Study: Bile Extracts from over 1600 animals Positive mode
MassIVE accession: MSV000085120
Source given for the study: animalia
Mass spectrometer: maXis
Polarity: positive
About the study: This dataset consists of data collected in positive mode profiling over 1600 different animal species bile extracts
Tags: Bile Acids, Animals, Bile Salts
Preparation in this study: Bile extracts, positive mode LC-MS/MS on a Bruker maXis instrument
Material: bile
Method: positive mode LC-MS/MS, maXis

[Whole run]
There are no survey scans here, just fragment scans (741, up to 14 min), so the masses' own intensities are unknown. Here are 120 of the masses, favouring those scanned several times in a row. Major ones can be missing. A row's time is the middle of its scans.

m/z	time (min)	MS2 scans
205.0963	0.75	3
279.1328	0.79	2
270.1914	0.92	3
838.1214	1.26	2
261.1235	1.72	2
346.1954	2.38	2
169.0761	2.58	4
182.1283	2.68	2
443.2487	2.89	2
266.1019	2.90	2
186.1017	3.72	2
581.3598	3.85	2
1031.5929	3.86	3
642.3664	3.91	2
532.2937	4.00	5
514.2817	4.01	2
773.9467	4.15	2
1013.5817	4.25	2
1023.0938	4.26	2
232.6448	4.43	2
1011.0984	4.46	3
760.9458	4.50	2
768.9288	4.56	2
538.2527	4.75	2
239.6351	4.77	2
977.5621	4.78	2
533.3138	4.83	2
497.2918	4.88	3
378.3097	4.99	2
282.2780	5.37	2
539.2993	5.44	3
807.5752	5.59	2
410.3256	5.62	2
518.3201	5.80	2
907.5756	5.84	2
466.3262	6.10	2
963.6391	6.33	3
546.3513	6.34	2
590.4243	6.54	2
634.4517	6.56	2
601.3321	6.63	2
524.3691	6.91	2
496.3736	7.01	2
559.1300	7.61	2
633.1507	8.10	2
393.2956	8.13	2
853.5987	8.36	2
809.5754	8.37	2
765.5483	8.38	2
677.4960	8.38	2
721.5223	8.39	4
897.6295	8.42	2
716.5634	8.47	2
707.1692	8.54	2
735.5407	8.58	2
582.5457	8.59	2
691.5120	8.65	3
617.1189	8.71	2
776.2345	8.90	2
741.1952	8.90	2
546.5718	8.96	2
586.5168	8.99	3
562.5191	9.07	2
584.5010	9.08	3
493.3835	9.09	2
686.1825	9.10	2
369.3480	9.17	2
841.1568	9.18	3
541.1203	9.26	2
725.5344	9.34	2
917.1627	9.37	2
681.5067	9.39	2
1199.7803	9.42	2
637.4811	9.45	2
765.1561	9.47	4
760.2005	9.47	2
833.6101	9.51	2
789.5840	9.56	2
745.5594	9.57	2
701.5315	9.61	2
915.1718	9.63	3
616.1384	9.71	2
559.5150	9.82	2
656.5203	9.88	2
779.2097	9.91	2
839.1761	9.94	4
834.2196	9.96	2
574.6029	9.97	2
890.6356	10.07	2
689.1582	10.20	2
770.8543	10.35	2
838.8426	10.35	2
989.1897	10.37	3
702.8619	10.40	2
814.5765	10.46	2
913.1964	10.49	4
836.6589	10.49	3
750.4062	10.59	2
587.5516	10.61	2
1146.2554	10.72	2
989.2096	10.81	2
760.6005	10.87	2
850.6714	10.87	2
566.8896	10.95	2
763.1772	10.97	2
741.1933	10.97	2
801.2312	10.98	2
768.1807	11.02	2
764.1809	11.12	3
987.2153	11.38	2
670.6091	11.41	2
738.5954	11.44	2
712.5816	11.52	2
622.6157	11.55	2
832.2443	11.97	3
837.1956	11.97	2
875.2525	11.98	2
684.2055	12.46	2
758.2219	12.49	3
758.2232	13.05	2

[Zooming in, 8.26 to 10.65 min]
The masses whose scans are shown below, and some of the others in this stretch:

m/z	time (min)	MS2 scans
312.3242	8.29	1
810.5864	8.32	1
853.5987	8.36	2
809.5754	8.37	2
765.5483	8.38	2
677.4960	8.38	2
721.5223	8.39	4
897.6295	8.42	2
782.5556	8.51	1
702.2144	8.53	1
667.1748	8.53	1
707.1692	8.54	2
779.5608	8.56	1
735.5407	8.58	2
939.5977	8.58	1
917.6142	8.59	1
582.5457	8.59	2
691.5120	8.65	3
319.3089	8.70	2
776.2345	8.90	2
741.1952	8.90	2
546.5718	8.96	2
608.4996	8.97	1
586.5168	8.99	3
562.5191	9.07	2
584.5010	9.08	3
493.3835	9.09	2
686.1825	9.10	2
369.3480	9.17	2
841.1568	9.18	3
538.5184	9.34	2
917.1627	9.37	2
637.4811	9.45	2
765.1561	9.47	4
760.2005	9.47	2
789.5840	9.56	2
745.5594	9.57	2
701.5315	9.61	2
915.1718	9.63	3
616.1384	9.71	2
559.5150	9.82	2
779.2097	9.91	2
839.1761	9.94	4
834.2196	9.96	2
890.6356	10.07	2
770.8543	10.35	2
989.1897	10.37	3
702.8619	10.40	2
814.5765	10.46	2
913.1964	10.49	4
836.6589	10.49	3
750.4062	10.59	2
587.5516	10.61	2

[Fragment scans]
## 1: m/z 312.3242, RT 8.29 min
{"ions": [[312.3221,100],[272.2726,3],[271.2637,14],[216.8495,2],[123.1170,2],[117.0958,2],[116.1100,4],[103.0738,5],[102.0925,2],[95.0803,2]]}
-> Ion formula probably C20H42NO+. A better scan would help confirm this.

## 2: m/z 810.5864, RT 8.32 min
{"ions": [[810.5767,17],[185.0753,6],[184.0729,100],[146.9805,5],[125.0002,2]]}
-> Ion formula probably C44H86NNaO8P+. A better scan would help confirm this.
Assigned peaks: 146.9805 C2H5NaO4P+

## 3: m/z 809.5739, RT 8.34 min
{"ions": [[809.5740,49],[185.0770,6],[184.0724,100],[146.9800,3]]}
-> Ion formula probably C45H82N2O8P+. A better scan would help confirm this.
Assigned peaks: 184.0724 C5H15NO4P+ | 809.5740 precursor

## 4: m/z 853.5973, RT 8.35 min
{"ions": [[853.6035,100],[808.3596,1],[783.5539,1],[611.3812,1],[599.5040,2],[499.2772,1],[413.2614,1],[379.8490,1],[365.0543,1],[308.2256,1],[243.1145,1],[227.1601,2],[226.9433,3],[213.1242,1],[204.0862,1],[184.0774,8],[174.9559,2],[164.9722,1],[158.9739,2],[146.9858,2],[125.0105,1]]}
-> Ion formula probably C47H86N2O9P+.
Assigned peaks: 204.0862 C8H14NO5+ | 853.6035 precursor

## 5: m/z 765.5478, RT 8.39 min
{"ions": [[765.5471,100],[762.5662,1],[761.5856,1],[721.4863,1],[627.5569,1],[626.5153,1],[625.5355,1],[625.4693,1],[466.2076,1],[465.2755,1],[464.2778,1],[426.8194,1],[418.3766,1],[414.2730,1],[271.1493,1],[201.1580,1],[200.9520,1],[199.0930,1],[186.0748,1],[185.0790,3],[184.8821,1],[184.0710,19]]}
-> A weak lead: SM 38:6;O3, C43H77N2O7P, [M+H]+. A better scan would help confirm this.
Assigned peaks: 184.0710 C5H15NO4P+ | 185.0790 C9H13O4+ | 765.5471 precursor

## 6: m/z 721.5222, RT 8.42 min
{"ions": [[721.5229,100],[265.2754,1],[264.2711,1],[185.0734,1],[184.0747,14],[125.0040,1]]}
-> Ion formula probably C41H74N2O6P+. A better scan would help confirm this.

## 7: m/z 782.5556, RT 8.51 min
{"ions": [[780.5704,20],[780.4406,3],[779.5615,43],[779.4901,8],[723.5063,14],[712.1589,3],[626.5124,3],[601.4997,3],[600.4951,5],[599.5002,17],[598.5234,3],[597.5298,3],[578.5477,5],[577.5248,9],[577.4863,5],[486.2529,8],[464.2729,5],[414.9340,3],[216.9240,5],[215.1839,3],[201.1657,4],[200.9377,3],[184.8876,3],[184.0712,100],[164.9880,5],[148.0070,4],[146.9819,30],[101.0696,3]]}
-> Ion formula probably C42H82NNaO8P+. A better scan would help confirm this.
Assigned peaks: 486.2529 C22H42NNaO7P+ | 600.4951 C36H67NNaO4+

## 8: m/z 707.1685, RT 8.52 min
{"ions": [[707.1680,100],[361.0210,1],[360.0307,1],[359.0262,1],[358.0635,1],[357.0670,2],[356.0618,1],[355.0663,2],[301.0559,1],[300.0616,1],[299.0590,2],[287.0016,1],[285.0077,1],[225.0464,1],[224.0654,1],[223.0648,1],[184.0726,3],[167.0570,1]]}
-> Likely siloxane background ion. A better scan would help confirm this.

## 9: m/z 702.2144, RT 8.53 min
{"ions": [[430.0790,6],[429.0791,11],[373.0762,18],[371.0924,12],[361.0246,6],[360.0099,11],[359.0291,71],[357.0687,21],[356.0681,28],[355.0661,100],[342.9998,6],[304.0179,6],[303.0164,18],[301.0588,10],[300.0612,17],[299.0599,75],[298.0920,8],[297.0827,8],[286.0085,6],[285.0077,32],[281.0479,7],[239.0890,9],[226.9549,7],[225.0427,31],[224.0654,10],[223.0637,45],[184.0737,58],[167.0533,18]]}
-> Likely siloxane background ion.

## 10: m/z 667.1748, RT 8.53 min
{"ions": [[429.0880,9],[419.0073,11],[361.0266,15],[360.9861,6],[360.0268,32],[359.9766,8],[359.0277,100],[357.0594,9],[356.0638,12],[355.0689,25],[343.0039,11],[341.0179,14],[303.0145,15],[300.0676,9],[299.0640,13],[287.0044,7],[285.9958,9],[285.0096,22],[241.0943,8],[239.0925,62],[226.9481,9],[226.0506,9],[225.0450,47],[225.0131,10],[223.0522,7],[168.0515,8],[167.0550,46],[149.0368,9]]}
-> Likely siloxane background ion.

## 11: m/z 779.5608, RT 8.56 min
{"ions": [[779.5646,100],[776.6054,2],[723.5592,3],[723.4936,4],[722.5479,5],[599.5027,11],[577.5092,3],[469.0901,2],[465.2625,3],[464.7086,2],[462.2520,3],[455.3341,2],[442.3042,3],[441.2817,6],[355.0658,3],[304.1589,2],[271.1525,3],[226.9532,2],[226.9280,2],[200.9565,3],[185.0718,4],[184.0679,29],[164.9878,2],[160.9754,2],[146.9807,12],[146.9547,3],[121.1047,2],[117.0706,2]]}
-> Precursor loses C4H8 to 723.4936, C6H12O6 to 599.5027. No formula scored well. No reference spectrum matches.

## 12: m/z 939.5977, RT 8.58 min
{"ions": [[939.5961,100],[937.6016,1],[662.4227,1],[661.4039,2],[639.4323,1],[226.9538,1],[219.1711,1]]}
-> [M+Na]+ of C56H84O10; best candidate, uncertain: CC(C)(C)c1cc(CCC(=O)OCC(CO)(COC(=O)CCc2cc(C(C)(C)C)c(O)c(C(C)(C)C)c2)COC(=O)CCc2cc(C(C)(C)C)c(O)c(C(C)(C)C)c2)cc(C(C)(C)C)c1O.
Possible structures for C56H84O10 [M+Na]+ (probability): CC(C)(C)c1cc(CCC(=O)OCC(CO)(COC(=O)CCc2cc(C(C)(C)C)c(O)c(C(C)(C)C)c2)COC(=O)CCc2cc(C(C)(C)C)c(O)c(C(C)(C)C)c2)cc(C(C)(C)C)c1O, p=66% | not listed, p=34%

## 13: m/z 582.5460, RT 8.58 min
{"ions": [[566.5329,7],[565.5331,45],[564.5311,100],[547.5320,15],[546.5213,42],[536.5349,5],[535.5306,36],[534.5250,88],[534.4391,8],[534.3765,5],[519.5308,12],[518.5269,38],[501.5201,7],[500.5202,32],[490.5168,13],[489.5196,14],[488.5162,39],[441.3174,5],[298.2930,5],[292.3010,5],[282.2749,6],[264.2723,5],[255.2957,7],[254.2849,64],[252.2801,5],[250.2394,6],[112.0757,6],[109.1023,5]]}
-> Likely formula C36H71NO4 ([M+H]+, ion C36H72NO4+).
Possible structures for C36H71NO4 [M+H]+ (probability): CCCCCCCCCCCCCC=CC(O)C(CO)NC(CCCCCCCCCCCCCCCC)C(=O)O (in silico), p=13% | not listed, p=87%
Assigned peaks: 109.1023 C8H13+ | 112.0757 C6H10NO+ | 254.2849 C17H36N+ | 292.3010 C20H38N+ | 488.5162 C34H66N+ | 500.5202 C35H66N+ | 518.5269 C35H68NO+ | 534.5250 C35H68NO2+ | 546.5213 C36H68NO2+ | 564.5311 C36H70NO3+

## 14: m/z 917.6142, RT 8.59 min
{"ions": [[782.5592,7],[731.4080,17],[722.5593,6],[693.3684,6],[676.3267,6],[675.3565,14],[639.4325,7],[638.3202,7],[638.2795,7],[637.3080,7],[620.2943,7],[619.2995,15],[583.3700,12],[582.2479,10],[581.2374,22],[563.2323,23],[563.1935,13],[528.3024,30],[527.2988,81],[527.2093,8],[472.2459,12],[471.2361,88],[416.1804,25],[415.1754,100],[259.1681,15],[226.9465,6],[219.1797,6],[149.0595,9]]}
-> Appears at about the same time as scan 12, and the two masses fit one molecule, C56H84O10, as [M+Na]+ there and [M+H]+ here. [M+H]+ of C56H84O10; best candidate, uncertain: CC(C)(C)c1cc(CCC(=O)OCC(CO)(COC(=O)CCc2cc(C(C)(C)C)c(O)c(C(C)(C)C)c2)COC(=O)CCc2cc(C(C)(C)C)c(O)c(C(C)(C)C)c2)cc(C(C)(C)C)c1O. A better scan would help confirm this.
Possible structures for C56H84O10 [M+H]+ (probability): CC(C)(C)c1cc(CCC(=O)OCC(CO)(COC(=O)CCc2cc(C(C)(C)C)c(O)c(C(C)(C)C)c2)COC(=O)CCc2cc(C(C)(C)C)c(O)c(C(C)(C)C)c2)cc(C(C)(C)C)c1O, p=67% | not listed, p=33%
Assigned peaks: 149.0595 C9H9O2+ | 259.1681 C17H23O2+ | 415.1754 C23H27O7+ | 471.2361 C27H35O7+ | 527.2988 C31H43O7+ | 581.2374 C32H37O10+ | 583.3700 C39H51O4+ | 639.4325 C43H59O4+ | 675.3565 C40H51O9+ | 693.3684 C40H53O10+ | 731.4080 C44H59O9+

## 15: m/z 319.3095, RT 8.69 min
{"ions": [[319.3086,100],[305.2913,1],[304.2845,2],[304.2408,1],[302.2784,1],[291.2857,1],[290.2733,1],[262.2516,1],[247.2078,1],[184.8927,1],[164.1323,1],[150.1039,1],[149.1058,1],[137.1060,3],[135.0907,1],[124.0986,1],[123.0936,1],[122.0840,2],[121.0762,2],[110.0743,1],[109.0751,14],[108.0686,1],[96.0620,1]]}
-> Ion formula C21H39N2+; adduct and structure open.
Assigned peaks: 109.0751 C6H9N2+ | 121.0762 C7H9N2+ | 135.0907 C8H11N2+ | 137.1060 C8H13N2+ | 149.1058 C9H13N2+ | 262.2516 C18H32N+ | 305.2913 C20H37N2+ | 319.3086 precursor

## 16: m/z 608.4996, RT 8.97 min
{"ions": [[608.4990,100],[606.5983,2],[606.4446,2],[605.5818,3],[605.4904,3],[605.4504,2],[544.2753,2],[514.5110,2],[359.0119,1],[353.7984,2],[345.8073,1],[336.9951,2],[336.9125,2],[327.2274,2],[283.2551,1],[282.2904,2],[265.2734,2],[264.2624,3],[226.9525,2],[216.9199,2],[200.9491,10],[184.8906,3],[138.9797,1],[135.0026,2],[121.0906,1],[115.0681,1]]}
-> Ion formula C38H67NNaO3+; adduct and structure open. Another ion of the same compound would help confirm this.

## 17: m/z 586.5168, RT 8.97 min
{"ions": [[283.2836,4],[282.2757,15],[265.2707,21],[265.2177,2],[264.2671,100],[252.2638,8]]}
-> A weak lead: Cer 38:5;O2, C38H67NO3, [M+H]+.
Assigned peaks: 264.2671 C18H34N+ | 282.2757 C18H36NO+

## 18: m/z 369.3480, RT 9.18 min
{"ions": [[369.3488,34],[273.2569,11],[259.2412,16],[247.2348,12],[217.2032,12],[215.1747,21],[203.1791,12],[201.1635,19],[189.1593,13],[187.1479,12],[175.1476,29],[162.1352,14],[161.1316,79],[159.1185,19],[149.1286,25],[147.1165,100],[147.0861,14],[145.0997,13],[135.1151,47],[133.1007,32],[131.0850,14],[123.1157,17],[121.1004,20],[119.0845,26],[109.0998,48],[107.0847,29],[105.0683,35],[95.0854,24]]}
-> Ion formula C27H45+; adduct and structure open. Class: Steroids and steroid derivatives.
Assigned peaks: 95.0854 C7H11+ | 105.0683 C8H9+ | 107.0847 C8H11+ | 109.0998 C8H13+ | 119.0845 C9H11+ | 121.1004 C9H13+ | 123.1157 C9H15+ | 131.0850 C10H11+ | 133.1007 C10H13+ | 135.1151 C10H15+ | 145.0997 C11H13+ | 147.1165 C11H15+ | 161.1316 C12H17+ | 175.1476 C13H19+ | 187.1479 C14H19+ | 201.1635 C15H21+ | 203.1791 C15H23+ | 259.2412 C19H31+ | 273.2569 C20H33+ | 369.3488 precursor

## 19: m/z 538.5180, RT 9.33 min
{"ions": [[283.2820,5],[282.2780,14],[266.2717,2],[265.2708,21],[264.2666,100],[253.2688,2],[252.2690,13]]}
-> The fragments point to ceramide: Cer 18:1;O2/16:0, C34H67NO3, [M+H]+.
Assigned peaks: 252.2690 C17H34N+ | 264.2666 C18H34N+ | 282.2780 C18H36NO+

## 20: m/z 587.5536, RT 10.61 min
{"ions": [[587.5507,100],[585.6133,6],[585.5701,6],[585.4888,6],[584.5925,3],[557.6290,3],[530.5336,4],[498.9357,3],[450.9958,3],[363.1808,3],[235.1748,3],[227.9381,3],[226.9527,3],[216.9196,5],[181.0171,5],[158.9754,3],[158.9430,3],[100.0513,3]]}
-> Likely inorganic or metal-containing ion. A better scan would help confirm this.

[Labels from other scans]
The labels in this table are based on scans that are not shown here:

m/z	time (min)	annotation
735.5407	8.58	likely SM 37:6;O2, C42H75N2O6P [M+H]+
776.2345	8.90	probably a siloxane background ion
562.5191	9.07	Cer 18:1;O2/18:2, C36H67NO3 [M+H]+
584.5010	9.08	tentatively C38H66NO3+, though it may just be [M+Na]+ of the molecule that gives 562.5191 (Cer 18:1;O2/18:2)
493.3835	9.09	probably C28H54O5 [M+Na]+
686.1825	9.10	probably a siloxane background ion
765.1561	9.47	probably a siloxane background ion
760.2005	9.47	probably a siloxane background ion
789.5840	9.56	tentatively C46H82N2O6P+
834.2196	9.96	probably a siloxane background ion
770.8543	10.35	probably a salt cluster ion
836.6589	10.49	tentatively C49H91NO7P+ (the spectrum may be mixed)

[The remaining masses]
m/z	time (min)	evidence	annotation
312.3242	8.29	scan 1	tentatively C20H42NO+
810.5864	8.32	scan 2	tentatively C44H86NNaO8P+
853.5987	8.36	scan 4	tentatively C47H86N2O9P+
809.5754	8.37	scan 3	tentatively C45H82N2O8P+
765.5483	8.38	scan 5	tentatively SM 38:6;O3, C43H77N2O7P [M+H]+
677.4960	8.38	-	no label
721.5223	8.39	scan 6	tentatively C41H74N2O6P+
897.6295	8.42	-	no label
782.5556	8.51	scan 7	tentatively C42H82NNaO8P+
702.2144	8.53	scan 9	probably a siloxane background ion
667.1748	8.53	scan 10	probably a siloxane background ion
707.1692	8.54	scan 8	probably a siloxane background ion
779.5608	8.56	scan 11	no label
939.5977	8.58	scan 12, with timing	probably [M+Na]+ of the molecule that gives 917.6142 (C56H84O10), usually a lab contaminant
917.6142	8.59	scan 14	tentatively CC(C)(C)c1cc(CCC(=O)OCC(CO)(COC(=O)CCc2cc(C(C)(C)C)c(O)c(C(C)(C)C)c2)COC(=O)CCc2cc(C(C)(C)C)c(O)c(C(C)(C)C)c2)cc(C(C)(C)C)c1O, C56H84O10 [M+H]+, usually a lab contaminant
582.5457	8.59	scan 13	probably C36H71NO4 [M+H]+
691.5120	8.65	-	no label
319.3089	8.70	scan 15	C21H39N2+
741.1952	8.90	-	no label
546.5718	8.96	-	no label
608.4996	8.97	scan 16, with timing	probably [M+Na]+ of the molecule that gives 586.5168 (tentatively Cer 38:5;O2)
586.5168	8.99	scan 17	tentatively Cer 38:5;O2, C38H67NO3 [M+H]+
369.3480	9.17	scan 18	C27H45+
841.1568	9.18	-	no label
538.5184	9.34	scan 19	Cer 18:1;O2/16:0, C34H67NO3 [M+H]+
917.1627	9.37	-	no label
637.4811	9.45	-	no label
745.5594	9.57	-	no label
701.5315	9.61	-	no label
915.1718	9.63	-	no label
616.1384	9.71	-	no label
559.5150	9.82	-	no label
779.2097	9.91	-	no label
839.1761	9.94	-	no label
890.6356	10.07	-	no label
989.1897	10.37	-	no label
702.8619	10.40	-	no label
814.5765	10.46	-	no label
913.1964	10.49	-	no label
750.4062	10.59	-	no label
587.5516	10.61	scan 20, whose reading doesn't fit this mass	no label

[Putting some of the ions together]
- At 8.59 min, 2 masses probably come from one molecule, tentatively CC(C)(C)c1cc(CCC(=O)OCC(CO)(COC(=O)CCc2cc(C(C)(C)C)c(O)c(C(C)(C)C)c2)COC(=O)CCc2cc(C(C)(C)C)c(O)c(C(C)(C)C)c2)cc(C(C)(C)C)c1O (C56H84O10), usually a lab contaminant: 917.6142 [M+H]+ and 939.5977 [M+Na]+.
- At 8.99 min, 2 masses probably come from one molecule, tentatively Cer 38:5;O2 (C38H67NO3): 586.5168 [M+H]+ and 608.4996 [M+Na]+.